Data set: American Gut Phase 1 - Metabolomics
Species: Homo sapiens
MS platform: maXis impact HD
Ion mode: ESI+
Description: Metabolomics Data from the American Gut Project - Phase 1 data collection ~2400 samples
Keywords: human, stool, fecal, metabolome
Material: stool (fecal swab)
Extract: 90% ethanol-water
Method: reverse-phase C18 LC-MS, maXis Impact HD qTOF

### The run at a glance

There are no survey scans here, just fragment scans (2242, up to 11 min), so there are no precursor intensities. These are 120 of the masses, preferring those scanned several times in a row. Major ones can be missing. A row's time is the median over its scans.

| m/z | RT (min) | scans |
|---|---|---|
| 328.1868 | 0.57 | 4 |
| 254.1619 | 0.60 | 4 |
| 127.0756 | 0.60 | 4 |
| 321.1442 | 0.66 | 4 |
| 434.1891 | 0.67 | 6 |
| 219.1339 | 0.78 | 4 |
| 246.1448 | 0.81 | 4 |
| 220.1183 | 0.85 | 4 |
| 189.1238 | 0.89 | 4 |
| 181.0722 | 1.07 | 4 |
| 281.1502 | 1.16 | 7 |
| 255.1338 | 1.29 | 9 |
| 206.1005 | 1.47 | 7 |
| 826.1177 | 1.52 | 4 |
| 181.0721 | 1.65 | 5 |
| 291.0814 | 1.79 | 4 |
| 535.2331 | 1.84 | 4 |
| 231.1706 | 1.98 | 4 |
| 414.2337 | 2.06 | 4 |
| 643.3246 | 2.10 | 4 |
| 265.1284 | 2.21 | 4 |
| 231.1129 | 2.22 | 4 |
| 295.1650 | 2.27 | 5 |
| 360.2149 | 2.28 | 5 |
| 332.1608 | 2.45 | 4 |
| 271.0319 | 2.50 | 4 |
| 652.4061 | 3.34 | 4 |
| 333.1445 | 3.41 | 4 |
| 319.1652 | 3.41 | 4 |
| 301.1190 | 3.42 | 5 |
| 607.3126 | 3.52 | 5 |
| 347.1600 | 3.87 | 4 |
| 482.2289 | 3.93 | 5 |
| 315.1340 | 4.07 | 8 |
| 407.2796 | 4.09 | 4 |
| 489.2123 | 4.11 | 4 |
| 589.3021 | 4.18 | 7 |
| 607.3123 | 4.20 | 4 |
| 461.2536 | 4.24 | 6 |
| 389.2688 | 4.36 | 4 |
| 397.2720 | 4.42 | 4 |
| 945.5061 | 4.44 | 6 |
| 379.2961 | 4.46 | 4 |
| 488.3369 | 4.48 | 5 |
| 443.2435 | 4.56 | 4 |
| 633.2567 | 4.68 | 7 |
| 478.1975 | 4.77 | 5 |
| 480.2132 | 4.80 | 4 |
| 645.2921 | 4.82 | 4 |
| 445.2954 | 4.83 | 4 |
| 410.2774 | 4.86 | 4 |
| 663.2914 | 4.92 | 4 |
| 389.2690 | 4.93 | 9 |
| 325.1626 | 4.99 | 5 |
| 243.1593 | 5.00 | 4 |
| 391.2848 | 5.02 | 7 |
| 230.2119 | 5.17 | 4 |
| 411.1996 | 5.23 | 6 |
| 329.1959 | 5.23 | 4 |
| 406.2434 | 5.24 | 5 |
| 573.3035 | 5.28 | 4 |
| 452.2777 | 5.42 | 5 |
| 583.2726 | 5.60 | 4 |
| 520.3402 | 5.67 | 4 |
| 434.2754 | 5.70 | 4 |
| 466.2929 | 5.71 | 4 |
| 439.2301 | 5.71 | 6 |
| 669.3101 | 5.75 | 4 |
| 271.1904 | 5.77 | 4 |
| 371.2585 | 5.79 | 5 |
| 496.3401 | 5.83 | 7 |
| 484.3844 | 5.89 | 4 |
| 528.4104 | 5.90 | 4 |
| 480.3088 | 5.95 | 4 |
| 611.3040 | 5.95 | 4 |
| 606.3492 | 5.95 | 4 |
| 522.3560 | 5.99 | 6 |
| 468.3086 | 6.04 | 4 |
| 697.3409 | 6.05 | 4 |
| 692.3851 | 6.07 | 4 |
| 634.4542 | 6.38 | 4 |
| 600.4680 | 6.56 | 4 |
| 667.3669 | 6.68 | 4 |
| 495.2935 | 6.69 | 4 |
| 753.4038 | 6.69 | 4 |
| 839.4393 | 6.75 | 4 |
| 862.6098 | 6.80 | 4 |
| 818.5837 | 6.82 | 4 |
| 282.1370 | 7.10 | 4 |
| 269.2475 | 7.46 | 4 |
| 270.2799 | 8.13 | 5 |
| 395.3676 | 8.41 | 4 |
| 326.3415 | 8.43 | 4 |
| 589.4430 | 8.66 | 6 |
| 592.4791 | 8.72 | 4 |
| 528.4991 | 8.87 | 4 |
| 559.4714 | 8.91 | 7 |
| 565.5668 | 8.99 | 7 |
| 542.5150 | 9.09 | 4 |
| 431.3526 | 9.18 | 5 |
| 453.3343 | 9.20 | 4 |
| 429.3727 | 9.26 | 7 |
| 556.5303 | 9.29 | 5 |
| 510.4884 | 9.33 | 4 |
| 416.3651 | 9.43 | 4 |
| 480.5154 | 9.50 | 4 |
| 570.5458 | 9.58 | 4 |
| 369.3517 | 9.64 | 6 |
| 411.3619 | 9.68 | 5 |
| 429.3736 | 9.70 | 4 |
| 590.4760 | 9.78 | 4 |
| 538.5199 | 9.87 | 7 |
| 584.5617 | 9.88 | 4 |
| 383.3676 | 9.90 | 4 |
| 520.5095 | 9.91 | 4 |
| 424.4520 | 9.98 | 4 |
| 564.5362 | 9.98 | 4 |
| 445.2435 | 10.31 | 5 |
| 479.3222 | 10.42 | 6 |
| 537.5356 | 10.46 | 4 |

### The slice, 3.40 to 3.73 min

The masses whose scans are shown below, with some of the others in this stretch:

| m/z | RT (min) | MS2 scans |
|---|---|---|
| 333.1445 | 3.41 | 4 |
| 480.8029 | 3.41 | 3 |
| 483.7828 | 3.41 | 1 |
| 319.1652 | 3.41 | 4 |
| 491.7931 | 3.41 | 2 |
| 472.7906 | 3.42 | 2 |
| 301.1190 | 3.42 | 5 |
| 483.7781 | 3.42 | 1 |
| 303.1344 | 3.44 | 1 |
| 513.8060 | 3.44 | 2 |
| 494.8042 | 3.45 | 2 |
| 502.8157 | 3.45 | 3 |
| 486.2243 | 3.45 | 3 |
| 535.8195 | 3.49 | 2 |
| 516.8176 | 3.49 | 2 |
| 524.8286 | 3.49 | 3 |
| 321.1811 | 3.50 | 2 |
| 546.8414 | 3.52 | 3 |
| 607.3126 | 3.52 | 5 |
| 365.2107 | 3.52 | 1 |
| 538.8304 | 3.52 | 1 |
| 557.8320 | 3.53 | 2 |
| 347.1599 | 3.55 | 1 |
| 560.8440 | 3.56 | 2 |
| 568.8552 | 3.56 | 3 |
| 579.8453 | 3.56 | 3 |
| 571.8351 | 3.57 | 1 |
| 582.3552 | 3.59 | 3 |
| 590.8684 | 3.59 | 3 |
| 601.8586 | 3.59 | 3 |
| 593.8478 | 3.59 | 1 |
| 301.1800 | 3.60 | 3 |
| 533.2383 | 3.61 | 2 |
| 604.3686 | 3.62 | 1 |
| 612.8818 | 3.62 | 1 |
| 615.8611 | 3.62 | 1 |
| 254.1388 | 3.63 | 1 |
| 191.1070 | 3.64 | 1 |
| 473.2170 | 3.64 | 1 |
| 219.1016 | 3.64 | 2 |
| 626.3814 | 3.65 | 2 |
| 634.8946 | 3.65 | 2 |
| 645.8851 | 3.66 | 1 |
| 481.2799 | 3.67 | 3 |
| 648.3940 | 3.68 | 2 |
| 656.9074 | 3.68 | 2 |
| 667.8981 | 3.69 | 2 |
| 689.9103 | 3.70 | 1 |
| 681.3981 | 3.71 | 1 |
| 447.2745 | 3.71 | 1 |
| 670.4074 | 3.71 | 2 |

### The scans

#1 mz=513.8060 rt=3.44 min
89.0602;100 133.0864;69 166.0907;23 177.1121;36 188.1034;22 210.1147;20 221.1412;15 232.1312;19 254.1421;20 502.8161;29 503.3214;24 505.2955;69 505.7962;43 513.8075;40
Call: By mass alone: 133.0864 C6H13O3+, 89.0602 C4H9O2+. Formula: undetermined. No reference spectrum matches.

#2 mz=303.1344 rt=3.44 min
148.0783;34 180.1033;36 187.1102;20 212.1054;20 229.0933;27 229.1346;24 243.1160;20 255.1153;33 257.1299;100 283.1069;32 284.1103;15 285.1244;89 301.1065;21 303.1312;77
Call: Precursor loses H2O to 285.1244, CH2O2 to 257.1299, C2H2O3 to 229.1346. Formula: undetermined. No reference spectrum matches.

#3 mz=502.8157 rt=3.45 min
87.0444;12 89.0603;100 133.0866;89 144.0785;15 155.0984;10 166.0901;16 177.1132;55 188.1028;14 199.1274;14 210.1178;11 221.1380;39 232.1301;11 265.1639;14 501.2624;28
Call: By mass alone: 133.0866 C6H13O3+, 89.0603 C4H9O2+, 87.0444 C4H7O2+. Formula: undetermined. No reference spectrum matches.

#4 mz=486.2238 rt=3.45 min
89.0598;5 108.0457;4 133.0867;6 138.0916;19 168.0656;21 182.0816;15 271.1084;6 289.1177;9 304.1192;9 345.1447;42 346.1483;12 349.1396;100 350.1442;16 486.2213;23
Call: By mass alone: 168.0656 C8H10NO3+, 138.0916 C8H12NO+, 133.0867 C6H13O3+, 89.0598 C4H9O2+. Formula: undetermined. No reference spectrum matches.

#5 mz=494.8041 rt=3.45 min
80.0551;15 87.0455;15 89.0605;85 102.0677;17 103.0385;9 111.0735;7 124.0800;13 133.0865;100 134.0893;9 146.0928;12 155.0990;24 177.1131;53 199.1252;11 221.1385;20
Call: By mass alone: 146.0928 C5H12N3O2+, 133.0865 C6H13O3+, 89.0605 C4H9O2+. Formula: undetermined. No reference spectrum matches.

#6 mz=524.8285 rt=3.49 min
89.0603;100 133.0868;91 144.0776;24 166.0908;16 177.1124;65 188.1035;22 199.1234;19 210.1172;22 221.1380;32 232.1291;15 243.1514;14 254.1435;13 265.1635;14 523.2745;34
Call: By mass alone: 133.0868 C6H13O3+, 89.0603 C4H9O2+. Formula: undetermined. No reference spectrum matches.

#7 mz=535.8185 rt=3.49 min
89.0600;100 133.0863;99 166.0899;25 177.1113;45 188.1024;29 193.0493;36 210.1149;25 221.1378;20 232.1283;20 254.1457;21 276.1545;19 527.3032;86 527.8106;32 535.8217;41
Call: By mass alone: 133.0863 C6H13O3+, 89.0600 C4H9O2+. Formula: undetermined. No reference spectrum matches.

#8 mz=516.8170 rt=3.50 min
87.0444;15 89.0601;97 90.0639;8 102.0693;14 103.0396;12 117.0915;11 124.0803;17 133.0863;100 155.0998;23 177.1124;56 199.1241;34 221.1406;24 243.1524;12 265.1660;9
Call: By mass alone: 133.0863 C6H13O3+, 117.0915 C6H13O2+, 103.0396 C4H7O3+, 89.0601 C4H9O2+, 87.0444 C4H7O2+. Formula: undetermined. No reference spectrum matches.

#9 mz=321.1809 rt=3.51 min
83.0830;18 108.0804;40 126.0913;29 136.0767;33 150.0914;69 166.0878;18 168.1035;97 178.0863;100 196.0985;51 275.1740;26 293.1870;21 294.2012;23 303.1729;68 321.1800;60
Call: Composition C17H25N2O4+; not identified further. This scan alone may not settle the call.

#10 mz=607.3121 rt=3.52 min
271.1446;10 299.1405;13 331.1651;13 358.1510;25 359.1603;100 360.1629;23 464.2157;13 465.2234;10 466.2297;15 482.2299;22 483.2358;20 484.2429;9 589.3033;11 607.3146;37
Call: Tentative composition C33H43N4O7+. Estimated probability 0.59.
Peak formulas, by exact mass: 271.1446: C16H19N2O2+; 299.1405: C17H19N2O3+; 331.1651: C18H23N2O4+; 359.1603: C19H23N2O5+; 482.2299: C26H32N3O6+ (loss of C7H11NO); 483.2358: C26H33N3O6+•; 589.3033: C33H41N4O6+ (loss of H2O); 607.3146: C33H43N4O7+ (precursor)

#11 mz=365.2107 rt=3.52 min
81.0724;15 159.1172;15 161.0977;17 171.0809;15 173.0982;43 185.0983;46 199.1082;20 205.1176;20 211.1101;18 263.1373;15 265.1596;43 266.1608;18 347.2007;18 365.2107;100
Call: Likely formula C24H28O3 ([M+H]+, ion C24H29O3+).

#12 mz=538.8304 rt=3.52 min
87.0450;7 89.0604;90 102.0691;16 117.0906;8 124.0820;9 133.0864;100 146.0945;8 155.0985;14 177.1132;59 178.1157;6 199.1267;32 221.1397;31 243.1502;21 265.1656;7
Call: By mass alone: 133.0864 C6H13O3+, 89.0604 C4H9O2+. Formula: undetermined. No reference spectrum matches.

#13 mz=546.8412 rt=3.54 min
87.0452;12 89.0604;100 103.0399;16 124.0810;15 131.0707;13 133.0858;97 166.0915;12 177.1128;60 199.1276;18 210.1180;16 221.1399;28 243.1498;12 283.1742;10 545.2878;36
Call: By mass alone: 131.0707 C6H11O3+, 89.0604 C4H9O2+. Formula: undetermined. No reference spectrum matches.

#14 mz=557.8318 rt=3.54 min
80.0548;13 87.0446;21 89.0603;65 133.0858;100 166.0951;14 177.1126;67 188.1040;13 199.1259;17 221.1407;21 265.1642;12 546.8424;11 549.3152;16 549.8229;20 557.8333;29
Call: By mass alone: 89.0603 C4H9O2+, 87.0446 C4H7O2+. Formula: undetermined. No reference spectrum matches.

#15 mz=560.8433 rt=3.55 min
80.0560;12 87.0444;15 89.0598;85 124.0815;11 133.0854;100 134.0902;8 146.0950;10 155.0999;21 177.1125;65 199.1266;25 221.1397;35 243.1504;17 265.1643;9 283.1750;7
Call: By mass alone: 89.0598 C4H9O2+, 87.0444 C4H7O2+. Formula: undetermined. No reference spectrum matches.

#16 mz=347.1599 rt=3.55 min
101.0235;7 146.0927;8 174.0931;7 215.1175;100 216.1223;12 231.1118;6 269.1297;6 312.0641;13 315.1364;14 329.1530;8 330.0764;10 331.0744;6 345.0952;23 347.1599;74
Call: Likely formula C18H22N2O5 ([M+H]+, ion C18H23N2O5+). Estimated probability 0.77.
Peak formulas, by exact mass: 101.0235: C4H5O3+; 215.1175: C13H15N2O+ (loss of C5H8O4); 269.1297: C16H17N2O2+ (loss of C2H6O3); 347.1599: C18H23N2O5+ (precursor)

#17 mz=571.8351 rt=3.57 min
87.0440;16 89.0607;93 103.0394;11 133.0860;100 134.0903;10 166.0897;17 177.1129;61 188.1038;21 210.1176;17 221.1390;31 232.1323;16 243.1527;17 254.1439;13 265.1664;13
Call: By mass alone: 133.0860 C6H13O3+, 103.0394 C4H7O3+, 87.0440 C4H7O2+. Formula: undetermined. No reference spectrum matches.

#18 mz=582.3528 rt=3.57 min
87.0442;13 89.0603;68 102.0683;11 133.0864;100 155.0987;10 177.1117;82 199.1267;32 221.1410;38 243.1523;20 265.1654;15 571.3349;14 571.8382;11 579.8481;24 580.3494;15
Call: By mass alone: 133.0864 C6H13O3+, 89.0603 C4H9O2+, 87.0442 C4H7O2+. Formula: undetermined. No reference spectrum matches.

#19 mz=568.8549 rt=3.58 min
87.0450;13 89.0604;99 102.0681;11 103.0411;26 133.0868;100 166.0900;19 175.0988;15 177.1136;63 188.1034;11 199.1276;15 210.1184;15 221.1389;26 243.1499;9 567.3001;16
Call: By mass alone: 133.0868 C6H13O3+, 89.0604 C4H9O2+. Formula: undetermined. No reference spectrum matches.

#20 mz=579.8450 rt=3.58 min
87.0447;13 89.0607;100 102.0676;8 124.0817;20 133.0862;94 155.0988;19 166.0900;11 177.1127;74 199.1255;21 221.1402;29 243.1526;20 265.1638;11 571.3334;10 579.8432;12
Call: By mass alone: 133.0862 C6H13O3+, 87.0447 C4H7O2+. Formula: undetermined. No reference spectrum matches.

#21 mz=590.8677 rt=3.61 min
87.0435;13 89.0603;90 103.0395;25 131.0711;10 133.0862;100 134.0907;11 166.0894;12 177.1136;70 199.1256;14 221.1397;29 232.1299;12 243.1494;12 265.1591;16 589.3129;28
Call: By mass alone: 133.0862 C6H13O3+, 131.0711 C6H11O3+, 103.0395 C4H7O3+, 89.0603 C4H9O2+. Formula: undetermined. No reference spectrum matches.

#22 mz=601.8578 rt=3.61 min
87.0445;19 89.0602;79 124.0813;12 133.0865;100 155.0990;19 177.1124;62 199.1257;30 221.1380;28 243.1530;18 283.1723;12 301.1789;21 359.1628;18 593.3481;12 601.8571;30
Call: By mass alone: 133.0865 C6H13O3+, 89.0602 C4H9O2+, 87.0445 C4H7O2+. Formula: undetermined. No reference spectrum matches.

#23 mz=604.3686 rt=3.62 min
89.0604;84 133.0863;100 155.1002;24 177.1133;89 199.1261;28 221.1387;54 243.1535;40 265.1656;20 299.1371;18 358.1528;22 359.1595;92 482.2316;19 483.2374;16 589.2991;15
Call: Tentative composition C30H54NO11+. Estimated probability 0.86.
Peak formulas, by exact mass: 89.0604: C4H9O2+; 133.0863: C6H13O3+; 177.1133: C8H17O4+; 221.1387: C10H21O5+; 265.1656: C12H25O6+; 299.1371: C14H21NO6+•; 359.1595: C16H25NO8+•

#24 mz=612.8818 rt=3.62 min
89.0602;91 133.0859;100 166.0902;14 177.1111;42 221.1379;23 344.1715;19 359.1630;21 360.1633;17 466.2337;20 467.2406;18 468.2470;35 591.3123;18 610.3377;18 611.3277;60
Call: By mass alone: 133.0859 C6H13O3+, 89.0602 C4H9O2+. Formula: undetermined. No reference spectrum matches.

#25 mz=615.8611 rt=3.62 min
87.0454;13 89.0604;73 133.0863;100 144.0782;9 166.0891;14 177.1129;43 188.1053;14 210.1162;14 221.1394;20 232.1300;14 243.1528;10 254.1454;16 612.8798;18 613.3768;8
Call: By mass alone: 133.0863 C6H13O3+, 89.0604 C4H9O2+. Formula: undetermined. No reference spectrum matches.

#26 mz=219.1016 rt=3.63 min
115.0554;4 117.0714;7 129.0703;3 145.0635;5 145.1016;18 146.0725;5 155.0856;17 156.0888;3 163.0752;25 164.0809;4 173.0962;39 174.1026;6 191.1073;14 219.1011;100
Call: Likely formula C13H14O3 ([M+H]+, ion C13H15O3+). Estimated probability 0.96.
Candidates for C13H14O3 [M+H]+, with the chance of each: 2-(2-methyl-3-oxo-1,2-dihydroinden-5-yl)propanoic acid, CC1Cc2ccc(C(C)C(=O)O)cc2C1=O (0.12); other (0.88)
Peak formulas, by exact mass: 115.0554: C9H7+ (loss of C4H8O3); 129.0703: C10H9+ (loss of C3H6O3); 145.1016: C11H13+ (loss of C2H2O3); 146.0725: C10H10O+•; 155.0856: C12H11+ (loss of CH2O2 + H2O); 163.0752: C10H11O2+ (loss of C3H4O); 173.0962: C12H13O+ (loss of CH2O2); 191.1073: C12H15O2+ (loss of CO); 219.1011: C13H15O3+ (precursor)

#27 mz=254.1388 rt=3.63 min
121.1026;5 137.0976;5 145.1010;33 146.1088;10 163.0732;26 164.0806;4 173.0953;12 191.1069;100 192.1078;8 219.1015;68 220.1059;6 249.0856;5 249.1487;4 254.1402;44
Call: Tentative composition C13H20NO4+. This scan alone may not settle the call. Estimated probability 0.85.
Candidates for C13H16O4 [M+NH4]+, with the chance of each: Ibuprofen carboxy acid, CC(Cc1ccc(C(C)C(=O)O)cc1)C(=O)O (0.18); other (0.82)
Peak formulas, by exact mass: 145.1010: C11H13+ (loss of C2H7NO4); 191.1069: C12H15O2+ (loss of CH5NO2); 219.1015: C13H15O3+ (loss of H2O + NH3); 254.1402: C13H20NO4+ (precursor)

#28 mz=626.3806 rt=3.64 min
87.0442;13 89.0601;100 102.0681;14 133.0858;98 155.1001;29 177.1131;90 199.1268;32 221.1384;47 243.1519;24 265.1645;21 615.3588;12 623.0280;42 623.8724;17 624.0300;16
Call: By mass alone: 89.0601 C4H9O2+, 87.0442 C4H7O2+. Formula: undetermined. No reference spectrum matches.

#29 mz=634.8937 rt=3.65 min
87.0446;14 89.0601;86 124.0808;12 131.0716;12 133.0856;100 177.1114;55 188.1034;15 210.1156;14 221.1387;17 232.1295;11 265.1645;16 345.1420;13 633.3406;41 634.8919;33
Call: By mass alone: 89.0601 C4H9O2+, 87.0446 C4H7O2+. Formula: undetermined. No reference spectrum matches.

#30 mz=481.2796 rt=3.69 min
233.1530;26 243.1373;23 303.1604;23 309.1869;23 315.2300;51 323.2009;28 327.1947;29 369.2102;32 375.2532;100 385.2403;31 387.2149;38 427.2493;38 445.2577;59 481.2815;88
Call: Tentative composition C26H41O8+. This scan alone may not settle the call.

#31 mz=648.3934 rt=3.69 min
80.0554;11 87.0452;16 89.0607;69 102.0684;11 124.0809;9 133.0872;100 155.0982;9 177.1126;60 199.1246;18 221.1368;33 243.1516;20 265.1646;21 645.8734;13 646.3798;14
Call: Tentative composition C32H58NO12+. This scan alone may not settle the call. Estimated probability 0.82.
Peak formulas, by exact mass: 87.0452: C4H7O2+; 89.0607: C4H9O2+; 133.0872: C6H13O3+; 177.1126: C8H17O4+; 265.1646: C12H25O6+

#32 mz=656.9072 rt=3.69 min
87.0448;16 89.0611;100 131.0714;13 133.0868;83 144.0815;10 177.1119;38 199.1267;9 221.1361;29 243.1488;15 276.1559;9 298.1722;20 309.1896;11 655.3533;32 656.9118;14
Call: By mass alone: 144.0815 C10H10N+, 133.0868 C6H13O3+, 87.0448 C4H7O2+. Formula: undetermined. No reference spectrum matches.

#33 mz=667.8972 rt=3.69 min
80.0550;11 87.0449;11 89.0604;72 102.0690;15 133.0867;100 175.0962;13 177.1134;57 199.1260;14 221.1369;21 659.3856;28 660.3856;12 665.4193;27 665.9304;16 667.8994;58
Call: By mass alone: 133.0867 C6H13O3+, 89.0604 C4H9O2+. Formula: undetermined. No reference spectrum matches.

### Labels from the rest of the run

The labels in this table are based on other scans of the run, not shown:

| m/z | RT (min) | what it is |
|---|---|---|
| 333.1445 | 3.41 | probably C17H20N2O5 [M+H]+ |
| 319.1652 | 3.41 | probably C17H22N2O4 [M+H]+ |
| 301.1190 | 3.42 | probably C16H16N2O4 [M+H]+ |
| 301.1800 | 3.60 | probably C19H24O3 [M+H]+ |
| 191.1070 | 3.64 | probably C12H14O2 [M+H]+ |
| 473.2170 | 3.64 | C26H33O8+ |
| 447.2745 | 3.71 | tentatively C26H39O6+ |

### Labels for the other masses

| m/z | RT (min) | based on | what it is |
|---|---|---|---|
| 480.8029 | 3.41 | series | probably a PEG-type polymer or detergent, one of a series with steps of C2H4O |
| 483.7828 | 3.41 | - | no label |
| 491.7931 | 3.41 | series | probably a PEG-type polymer or detergent, one of a series with steps of C2H4O |
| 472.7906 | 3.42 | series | probably a PEG-type polymer or detergent, one of a series with steps of C2H4O |
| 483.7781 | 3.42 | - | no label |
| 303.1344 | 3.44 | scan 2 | no label |
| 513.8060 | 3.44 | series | probably a PEG-type polymer or detergent, one of a series with steps of C2H4O |
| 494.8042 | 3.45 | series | probably a PEG-type polymer or detergent, one of a series with steps of C2H4O |
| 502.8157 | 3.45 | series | probably a PEG-type polymer or detergent, one of a series with steps of C2H4O |
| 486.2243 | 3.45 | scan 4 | no label |
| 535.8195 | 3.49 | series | probably a PEG-type polymer or detergent, one of a series with steps of C2H4O |
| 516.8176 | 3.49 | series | probably a PEG-type polymer or detergent, one of a series with steps of C2H4O |
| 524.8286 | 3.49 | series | probably a PEG-type polymer or detergent, one of a series with steps of C2H4O |
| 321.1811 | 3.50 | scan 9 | probably C17H25N2O4+ |
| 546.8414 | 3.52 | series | probably a PEG-type polymer or detergent, one of a series with steps of C2H4O |
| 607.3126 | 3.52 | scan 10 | tentatively C33H43N4O7+ |
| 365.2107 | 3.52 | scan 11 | probably C24H28O3 [M+H]+ |
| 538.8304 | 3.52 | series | probably a PEG-type polymer or detergent, one of a series with steps of C2H4O |
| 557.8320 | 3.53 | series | probably a PEG-type polymer or detergent, one of a series with steps of C2H4O |
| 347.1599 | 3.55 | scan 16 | probably C18H22N2O5 [M+H]+ |
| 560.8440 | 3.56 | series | probably a PEG-type polymer or detergent, one of a series with steps of C2H4O |
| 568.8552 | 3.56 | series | probably a PEG-type polymer or detergent, one of a series with steps of C2H4O |
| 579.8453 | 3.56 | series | probably a PEG-type polymer or detergent, one of a series with steps of C2H4O |
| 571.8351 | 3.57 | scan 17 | no label |
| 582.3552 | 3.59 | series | probably a PEG-type polymer or detergent, one of a series with steps of C2H4O |
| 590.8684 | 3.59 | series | probably a PEG-type polymer or detergent, one of a series with steps of C2H4O |
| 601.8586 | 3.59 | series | probably a PEG-type polymer or detergent, one of a series with steps of C2H4O |
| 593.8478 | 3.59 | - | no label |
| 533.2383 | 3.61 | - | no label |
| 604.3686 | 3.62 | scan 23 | tentatively C30H54NO11+, in a PEG-type series, so probably a contaminant |
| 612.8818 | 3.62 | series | probably a PEG-type polymer or detergent, one of a series with steps of C2H4O |
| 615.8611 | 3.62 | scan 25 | no label |
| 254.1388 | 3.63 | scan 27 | tentatively C13H20NO4+ |
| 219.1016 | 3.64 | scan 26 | probably C13H14O3 [M+H]+ |
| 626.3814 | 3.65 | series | probably a PEG-type polymer or detergent, one of a series with steps of C2H4O |
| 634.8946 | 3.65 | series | probably a PEG-type polymer or detergent, one of a series with steps of C2H4O |
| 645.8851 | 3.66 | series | probably a PEG-type polymer or detergent, one of a series with steps of C2H4O |
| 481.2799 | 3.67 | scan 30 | tentatively C26H41O8+ |
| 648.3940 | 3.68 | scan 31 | tentatively C32H58NO12+, in a PEG-type series, so probably a contaminant |
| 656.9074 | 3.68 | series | probably a PEG-type polymer or detergent, one of a series with steps of C2H4O |
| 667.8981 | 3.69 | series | probably a PEG-type polymer or detergent, one of a series with steps of C2H4O |
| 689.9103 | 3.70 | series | probably a PEG-type polymer or detergent, one of a series with steps of C2H4O |
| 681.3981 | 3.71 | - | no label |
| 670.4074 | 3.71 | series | probably a PEG-type polymer or detergent, one of a series with steps of C2H4O |